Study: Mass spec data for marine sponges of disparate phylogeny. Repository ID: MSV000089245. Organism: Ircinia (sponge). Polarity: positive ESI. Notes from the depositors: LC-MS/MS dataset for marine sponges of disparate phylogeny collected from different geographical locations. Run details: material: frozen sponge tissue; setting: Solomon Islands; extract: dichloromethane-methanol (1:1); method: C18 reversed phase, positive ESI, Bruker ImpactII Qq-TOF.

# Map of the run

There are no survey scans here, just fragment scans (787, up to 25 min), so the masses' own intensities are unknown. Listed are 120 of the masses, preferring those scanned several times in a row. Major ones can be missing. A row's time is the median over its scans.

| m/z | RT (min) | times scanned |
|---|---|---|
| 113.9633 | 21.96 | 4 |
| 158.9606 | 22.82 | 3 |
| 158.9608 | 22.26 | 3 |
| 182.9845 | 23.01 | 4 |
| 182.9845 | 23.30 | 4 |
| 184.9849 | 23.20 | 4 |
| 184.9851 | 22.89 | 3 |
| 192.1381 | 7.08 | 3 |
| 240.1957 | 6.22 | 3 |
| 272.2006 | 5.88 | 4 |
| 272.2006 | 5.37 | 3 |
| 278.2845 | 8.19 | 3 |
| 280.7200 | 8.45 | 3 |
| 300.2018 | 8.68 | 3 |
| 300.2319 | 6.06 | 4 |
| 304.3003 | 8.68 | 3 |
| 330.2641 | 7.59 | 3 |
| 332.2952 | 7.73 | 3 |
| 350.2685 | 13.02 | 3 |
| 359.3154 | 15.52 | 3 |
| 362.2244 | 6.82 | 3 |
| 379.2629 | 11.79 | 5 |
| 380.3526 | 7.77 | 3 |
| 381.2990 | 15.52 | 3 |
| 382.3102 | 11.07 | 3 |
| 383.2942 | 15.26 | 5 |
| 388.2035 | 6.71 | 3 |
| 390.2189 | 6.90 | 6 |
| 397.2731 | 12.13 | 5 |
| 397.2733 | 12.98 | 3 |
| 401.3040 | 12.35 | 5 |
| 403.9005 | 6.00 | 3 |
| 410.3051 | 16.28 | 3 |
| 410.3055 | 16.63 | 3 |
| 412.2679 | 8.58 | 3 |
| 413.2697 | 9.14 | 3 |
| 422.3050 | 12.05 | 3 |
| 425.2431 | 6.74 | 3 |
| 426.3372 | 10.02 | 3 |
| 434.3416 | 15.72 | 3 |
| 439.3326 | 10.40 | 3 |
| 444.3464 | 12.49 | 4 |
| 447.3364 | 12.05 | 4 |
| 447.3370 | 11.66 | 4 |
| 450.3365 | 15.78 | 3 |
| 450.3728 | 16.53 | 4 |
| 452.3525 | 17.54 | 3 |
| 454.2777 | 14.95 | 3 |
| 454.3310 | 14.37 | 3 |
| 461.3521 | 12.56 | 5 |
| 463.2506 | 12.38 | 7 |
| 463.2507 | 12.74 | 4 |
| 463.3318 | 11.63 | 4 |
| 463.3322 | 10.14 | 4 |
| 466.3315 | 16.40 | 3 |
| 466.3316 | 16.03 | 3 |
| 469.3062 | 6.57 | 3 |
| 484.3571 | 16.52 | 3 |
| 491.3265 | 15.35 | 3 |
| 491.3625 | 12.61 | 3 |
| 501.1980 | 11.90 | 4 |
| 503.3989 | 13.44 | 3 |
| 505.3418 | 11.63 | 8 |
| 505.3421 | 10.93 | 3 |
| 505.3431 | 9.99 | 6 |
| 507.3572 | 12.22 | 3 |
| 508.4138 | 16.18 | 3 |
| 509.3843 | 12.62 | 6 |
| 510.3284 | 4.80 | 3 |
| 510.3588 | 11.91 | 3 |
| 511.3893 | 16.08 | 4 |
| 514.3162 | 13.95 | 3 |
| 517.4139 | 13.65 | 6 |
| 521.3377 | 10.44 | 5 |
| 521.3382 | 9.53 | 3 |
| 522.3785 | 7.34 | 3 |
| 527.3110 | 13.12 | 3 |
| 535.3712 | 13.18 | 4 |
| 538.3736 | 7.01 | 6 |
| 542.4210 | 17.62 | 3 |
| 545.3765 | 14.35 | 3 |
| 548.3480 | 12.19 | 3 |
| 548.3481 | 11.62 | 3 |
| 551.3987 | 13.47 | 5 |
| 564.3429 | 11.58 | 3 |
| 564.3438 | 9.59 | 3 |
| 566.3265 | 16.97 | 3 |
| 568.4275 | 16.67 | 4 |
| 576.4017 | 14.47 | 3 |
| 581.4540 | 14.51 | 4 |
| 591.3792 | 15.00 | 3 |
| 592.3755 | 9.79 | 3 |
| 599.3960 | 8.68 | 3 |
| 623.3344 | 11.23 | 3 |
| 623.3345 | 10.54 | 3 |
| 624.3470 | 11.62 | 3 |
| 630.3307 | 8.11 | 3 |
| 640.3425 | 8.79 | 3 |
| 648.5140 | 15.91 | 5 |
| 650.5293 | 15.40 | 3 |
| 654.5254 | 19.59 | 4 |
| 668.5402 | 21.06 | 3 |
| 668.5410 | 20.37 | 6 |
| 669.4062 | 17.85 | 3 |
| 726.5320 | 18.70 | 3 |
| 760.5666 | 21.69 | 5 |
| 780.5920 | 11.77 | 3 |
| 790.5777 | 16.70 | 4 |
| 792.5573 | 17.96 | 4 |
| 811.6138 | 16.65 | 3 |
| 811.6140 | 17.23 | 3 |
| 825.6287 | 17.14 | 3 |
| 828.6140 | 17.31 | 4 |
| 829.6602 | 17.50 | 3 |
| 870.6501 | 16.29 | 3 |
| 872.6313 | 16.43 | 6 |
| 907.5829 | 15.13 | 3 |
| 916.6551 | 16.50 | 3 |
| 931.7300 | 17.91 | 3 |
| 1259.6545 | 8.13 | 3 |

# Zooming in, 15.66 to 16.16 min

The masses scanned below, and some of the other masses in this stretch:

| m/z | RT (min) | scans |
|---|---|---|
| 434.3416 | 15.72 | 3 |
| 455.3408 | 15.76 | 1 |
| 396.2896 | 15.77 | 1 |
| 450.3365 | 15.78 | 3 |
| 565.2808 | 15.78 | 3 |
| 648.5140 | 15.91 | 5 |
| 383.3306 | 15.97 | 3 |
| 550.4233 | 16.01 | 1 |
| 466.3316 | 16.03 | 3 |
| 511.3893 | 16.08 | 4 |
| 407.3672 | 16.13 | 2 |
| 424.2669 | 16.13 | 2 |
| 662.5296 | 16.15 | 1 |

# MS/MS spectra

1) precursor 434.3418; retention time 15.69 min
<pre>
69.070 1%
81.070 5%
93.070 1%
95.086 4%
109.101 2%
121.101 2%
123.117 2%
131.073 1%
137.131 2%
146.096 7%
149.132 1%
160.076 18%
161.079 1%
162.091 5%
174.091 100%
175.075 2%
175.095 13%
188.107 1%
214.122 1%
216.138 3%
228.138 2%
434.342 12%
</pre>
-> Tentative composition C30H44NO+. Confidence 0.51.
Peak assignments:
434.342: C30H44NO+ precursor
174.091: C11H12NO+
162.091: C10H12NO+
160.076: C10H10NO+
146.096: C10H12N+
81.070: C6H9+

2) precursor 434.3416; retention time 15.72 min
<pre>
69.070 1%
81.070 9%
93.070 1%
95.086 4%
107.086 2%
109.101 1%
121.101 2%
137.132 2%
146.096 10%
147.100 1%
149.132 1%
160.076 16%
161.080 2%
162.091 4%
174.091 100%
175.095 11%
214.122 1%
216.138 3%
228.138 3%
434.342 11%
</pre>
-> Tentative composition C30H44NO+. Confidence 0.51.
Peak assignments:
434.342: C30H44NO+ precursor
174.091: C11H12NO+
162.091: C10H12NO+
160.076: C10H10NO+
146.096: C10H12N+
95.086: C7H11+
81.070: C6H9+

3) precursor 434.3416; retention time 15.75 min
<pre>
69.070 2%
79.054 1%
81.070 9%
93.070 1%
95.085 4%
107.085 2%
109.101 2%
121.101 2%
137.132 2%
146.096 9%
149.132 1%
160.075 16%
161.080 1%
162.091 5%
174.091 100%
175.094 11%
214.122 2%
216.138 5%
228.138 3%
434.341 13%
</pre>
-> Tentative composition C30H44NO+. Confidence 0.51.
Peak assignments:
434.341: C30H44NO+ precursor
216.138: C14H18NO+
174.091: C11H12NO+
162.091: C10H12NO+
160.075: C10H10NO+
146.096: C10H12N+
95.085: C7H11+
81.070: C6H9+

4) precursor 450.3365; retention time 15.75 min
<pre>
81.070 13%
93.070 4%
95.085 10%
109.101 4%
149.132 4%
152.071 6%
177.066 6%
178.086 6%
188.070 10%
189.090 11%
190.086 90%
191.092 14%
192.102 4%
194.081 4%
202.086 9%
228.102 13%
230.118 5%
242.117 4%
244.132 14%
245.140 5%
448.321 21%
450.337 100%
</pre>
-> C30H44NO2+; most likely C30H43NO2 as [M+H]+. No structure assigned. Confidence 0.75.
Peak assignments:
450.337: C30H44NO2+ precursor
244.132: C15H18NO2+
242.117: C15H16NO2+
230.118: C14H16NO2+
228.102: C14H14NO2+
202.086: C12H12NO2+
192.102: C11H14NO2+
190.086: C11H12NO2+
189.090: C12H13O2+
188.070: C11H10NO2+
178.086: C10H12NO2+
152.071: C8H10NO2+
149.132: C11H17+
109.101: C8H13+
95.085: C7H11+
93.070: C7H9+
81.070: C6H9+

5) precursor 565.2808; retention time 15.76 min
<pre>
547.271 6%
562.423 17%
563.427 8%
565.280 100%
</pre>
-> Tentative composition C34H37N4O4+. This scan alone may not settle the call.

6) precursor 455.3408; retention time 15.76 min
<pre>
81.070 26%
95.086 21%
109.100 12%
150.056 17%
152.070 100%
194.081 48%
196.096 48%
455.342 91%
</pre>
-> Small ions: 95.086 C7H11+, 81.070 C6H9+. Formula: undetermined. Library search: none.

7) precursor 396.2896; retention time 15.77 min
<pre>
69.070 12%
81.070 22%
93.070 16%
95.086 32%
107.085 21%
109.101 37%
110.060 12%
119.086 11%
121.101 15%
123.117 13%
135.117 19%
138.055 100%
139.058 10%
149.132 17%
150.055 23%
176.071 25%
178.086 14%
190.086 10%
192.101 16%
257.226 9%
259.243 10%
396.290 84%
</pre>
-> C26H38NO2+; most likely C26H37NO2 as [M+H]+. No structure assigned. Confidence 0.80.
Peak assignments:
396.290: C26H38NO2+ precursor
259.243: C19H31+
257.226: C19H29+
192.101: C11H14NO2+
190.086: C11H12NO2+
178.086: C10H12NO2+
176.071: C10H10NO2+
150.055: C8H8NO2+
149.132: C11H17+
138.055: C7H8NO2+
135.117: C10H15+
123.117: C9H15+
121.101: C9H13+
119.086: C9H11+
110.060: C6H8NO+
109.101: C8H13+
107.085: C8H11+
95.086: C7H11+
93.070: C7H9+
81.070: C6H9+
69.070: C5H9+

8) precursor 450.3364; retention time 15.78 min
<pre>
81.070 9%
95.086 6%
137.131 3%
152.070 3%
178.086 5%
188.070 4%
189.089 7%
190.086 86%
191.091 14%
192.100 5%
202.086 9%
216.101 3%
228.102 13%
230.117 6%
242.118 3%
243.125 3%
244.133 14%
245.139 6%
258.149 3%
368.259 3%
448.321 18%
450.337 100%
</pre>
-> C30H44NO2+; most likely C30H43NO2 as [M+H]+. No structure assigned. Confidence 0.76.
Peak assignments:
450.337: C30H44NO2+ precursor
244.133: C15H18NO2+
230.117: C14H16NO2+
228.102: C14H14NO2+
202.086: C12H12NO2+
192.100: C11H14NO2+
190.086: C11H12NO2+
189.089: C12H13O2+
188.070: C11H10NO2+
178.086: C10H12NO2+
95.086: C7H11+
81.070: C6H9+

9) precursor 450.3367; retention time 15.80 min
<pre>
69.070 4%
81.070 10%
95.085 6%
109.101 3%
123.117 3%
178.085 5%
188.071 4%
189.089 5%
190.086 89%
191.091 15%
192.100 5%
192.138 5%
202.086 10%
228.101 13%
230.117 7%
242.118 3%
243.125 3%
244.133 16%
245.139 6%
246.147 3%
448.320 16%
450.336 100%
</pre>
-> C30H44NO2+; most likely C30H43NO2 as [M+H]+. No structure assigned. Confidence 0.76.
Peak assignments:
450.336: C30H44NO2+ precursor
244.133: C15H18NO2+
230.117: C14H16NO2+
228.101: C14H14NO2+
202.086: C12H12NO2+
192.138: C12H18NO+
192.100: C11H14NO2+
190.086: C11H12NO2+
189.089: C12H13O2+
188.071: C11H10NO2+
178.085: C10H12NO2+
95.085: C7H11+
81.070: C6H9+
69.070: C5H9+

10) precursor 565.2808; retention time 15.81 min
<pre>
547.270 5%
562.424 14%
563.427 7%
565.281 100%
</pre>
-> Tentative composition C34H37N4O4+. This scan alone may not settle the call.

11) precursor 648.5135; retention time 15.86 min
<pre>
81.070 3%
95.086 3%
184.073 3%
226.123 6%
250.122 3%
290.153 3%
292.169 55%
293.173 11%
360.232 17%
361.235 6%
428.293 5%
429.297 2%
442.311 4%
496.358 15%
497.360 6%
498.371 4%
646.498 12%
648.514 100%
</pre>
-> Small ions: 95.086 C7H11+, 81.070 C6H9+. Formula: undetermined. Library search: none.

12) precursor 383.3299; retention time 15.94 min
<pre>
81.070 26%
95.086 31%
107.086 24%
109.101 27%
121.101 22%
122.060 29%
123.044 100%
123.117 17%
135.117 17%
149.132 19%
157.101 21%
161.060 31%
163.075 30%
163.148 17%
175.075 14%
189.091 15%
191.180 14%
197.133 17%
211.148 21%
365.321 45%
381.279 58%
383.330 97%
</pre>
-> Tentative composition C27H43O+. Confidence 0.78.
Peak assignments:
383.330: C27H43O+ precursor
365.321: C27H41+
211.148: C16H19+
197.133: C15H17+
191.180: C14H23+
163.148: C12H19+
157.101: C12H13+
149.132: C11H17+
135.117: C10H15+
123.117: C9H15+
121.101: C9H13+
109.101: C8H13+
107.086: C8H11+
95.086: C7H11+
81.070: C6H9+

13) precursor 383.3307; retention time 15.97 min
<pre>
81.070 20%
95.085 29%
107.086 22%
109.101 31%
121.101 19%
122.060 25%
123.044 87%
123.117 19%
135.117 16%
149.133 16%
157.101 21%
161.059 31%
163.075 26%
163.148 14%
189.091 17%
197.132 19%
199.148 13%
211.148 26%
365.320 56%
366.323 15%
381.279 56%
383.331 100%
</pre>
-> Tentative composition C27H43O+. Confidence 0.78.
Peak assignments:
383.331: C27H43O+ precursor
365.320: C27H41+
211.148: C16H19+
199.148: C15H19+
197.132: C15H17+
163.148: C12H19+
157.101: C12H13+
149.133: C11H17+
135.117: C10H15+
123.117: C9H15+
121.101: C9H13+
109.101: C8H13+
107.086: C8H11+
95.085: C7H11+
81.070: C6H9+

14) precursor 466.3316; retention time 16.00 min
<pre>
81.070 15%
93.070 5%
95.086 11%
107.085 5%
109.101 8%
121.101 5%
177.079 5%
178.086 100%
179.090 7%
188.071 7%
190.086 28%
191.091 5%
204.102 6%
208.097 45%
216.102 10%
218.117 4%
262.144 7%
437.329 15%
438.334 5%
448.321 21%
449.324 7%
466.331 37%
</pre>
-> Tentative composition C30H44NO3+. Confidence 0.81.
Peak assignments:
466.331: C30H44NO3+ precursor
448.321: C30H42NO2+
262.144: C15H20NO3+
218.117: C13H16NO2+
216.102: C13H14NO2+
208.097: C11H14NO3+
204.102: C12H14NO2+
190.086: C11H12NO2+
188.071: C11H10NO2+
178.086: C10H12NO2+
121.101: C9H13+
109.101: C8H13+
107.085: C8H11+
95.086: C7H11+
93.070: C7H9+
81.070: C6H9+

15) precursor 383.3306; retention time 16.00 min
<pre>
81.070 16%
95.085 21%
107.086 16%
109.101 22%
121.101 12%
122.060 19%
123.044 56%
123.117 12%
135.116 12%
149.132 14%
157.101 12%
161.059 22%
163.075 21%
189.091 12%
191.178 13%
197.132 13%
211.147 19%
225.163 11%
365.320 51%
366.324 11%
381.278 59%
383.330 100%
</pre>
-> Tentative composition C27H43O+. Confidence 0.78.
Peak assignments:
383.330: C27H43O+ precursor
365.320: C27H41+
225.163: C17H21+
211.147: C16H19+
197.132: C15H17+
191.178: C14H23+
157.101: C12H13+
149.132: C11H17+
135.116: C10H15+
123.117: C9H15+
121.101: C9H13+
109.101: C8H13+
107.086: C8H11+
95.085: C7H11+
81.070: C6H9+

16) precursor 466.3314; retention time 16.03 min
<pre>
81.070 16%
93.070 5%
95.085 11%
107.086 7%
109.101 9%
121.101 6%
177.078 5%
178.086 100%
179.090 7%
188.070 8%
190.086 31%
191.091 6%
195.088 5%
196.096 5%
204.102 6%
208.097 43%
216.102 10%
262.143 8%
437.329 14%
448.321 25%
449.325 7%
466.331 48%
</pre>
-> Tentative composition C30H44NO3+. Confidence 0.81.
Peak assignments:
466.331: C30H44NO3+ precursor
448.321: C30H42NO2+
262.143: C15H20NO3+
216.102: C13H14NO2+
208.097: C11H14NO3+
204.102: C12H14NO2+
196.096: C10H14NO3+
190.086: C11H12NO2+
188.070: C11H10NO2+
178.086: C10H12NO2+
121.101: C9H13+
109.101: C8H13+
107.086: C8H11+
95.085: C7H11+
93.070: C7H9+
81.070: C6H9+

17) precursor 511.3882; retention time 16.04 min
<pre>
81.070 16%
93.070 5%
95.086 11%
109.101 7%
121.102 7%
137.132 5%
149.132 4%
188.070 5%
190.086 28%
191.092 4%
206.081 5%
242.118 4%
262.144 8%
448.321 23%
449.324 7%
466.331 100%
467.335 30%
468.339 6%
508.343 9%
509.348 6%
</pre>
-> Tentative composition C32H51N2O3+. Confidence 0.78.
Peak assignments:
466.331: C30H44NO3+
448.321: C30H42NO2+
262.144: C15H20NO3+
242.118: C15H16NO2+
206.081: C11H12NO3+
190.086: C11H12NO2+
188.070: C11H10NO2+
149.132: C11H17+
137.132: C10H17+
121.102: C9H13+
109.101: C8H13+
95.086: C7H11+
93.070: C7H9+
81.070: C6H9+

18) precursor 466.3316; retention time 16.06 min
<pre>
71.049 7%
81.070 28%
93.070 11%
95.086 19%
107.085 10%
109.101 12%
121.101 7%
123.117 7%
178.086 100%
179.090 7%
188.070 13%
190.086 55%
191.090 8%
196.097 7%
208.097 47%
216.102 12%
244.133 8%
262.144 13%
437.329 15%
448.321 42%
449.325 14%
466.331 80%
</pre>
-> Tentative composition C30H44NO3+. Confidence 0.81.
Peak assignments:
466.331: C30H44NO3+ precursor
448.321: C30H42NO2+
262.144: C15H20NO3+
244.133: C15H18NO2+
216.102: C13H14NO2+
208.097: C11H14NO3+
196.097: C10H14NO3+
190.086: C11H12NO2+
188.070: C11H10NO2+
178.086: C10H12NO2+
123.117: C9H15+
121.101: C9H13+
109.101: C8H13+
107.085: C8H11+
95.086: C7H11+
93.070: C7H9+
81.070: C6H9+
71.049: C4H7O+

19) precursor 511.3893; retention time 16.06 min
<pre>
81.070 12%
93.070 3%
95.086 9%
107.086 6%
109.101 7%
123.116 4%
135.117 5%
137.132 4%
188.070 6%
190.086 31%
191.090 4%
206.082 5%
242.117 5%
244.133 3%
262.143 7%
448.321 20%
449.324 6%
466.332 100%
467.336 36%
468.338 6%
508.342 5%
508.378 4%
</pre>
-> Tentative composition C32H51N2O3+. Confidence 0.78.
Peak assignments:
466.332: C30H44NO3+
448.321: C30H42NO2+
262.143: C15H20NO3+
242.117: C15H16NO2+
206.082: C11H12NO3+
190.086: C11H12NO2+
188.070: C11H10NO2+
135.117: C10H15+
109.101: C8H13+
107.086: C8H11+
95.086: C7H11+
81.070: C6H9+

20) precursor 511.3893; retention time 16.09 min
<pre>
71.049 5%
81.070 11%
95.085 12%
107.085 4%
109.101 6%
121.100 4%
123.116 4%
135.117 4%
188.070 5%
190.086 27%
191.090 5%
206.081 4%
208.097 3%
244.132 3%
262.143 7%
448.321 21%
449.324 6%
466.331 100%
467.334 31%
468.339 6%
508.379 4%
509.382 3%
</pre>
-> Tentative composition C32H51N2O3+. Confidence 0.78.
Peak assignments:
466.331: C30H44NO3+
448.321: C30H42NO2+
262.143: C15H20NO3+
190.086: C11H12NO2+
188.070: C11H10NO2+
135.117: C10H15+
109.101: C8H13+
107.085: C8H11+
95.085: C7H11+
81.070: C6H9+
71.049: C4H7O+

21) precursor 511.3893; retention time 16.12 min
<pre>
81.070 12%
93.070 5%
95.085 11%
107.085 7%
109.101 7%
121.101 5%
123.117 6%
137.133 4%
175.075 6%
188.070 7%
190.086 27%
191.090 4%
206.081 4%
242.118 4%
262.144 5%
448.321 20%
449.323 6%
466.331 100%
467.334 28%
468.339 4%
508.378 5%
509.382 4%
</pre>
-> Tentative composition C32H51N2O3+. Confidence 0.78.
Peak assignments:
466.331: C30H44NO3+
448.321: C30H42NO2+
262.144: C15H20NO3+
206.081: C11H12NO3+
190.086: C11H12NO2+
188.070: C11H10NO2+
175.075: C11H11O2+
123.117: C9H15+
121.101: C9H13+
109.101: C8H13+
107.085: C8H11+
95.085: C7H11+
93.070: C7H9+
81.070: C6H9+

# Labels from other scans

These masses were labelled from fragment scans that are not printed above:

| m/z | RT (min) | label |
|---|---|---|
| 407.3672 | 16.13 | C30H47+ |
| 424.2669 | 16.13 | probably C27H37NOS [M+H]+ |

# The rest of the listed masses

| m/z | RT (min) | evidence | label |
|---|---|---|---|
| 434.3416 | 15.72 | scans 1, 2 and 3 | tentatively C30H44NO+ |
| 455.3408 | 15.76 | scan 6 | not assigned |
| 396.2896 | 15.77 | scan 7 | probably C26H37NO2 [M+H]+ |
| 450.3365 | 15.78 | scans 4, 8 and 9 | probably C30H43NO2 [M+H]+ |
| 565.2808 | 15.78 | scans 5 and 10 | tentatively C34H37N4O4+ |
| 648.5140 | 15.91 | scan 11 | not assigned |
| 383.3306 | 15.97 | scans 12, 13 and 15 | tentatively C27H43O+ |
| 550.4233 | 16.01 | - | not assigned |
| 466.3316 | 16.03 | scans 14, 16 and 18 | tentatively C30H44NO3+ |
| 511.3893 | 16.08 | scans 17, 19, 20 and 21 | tentatively C32H51N2O3+ |
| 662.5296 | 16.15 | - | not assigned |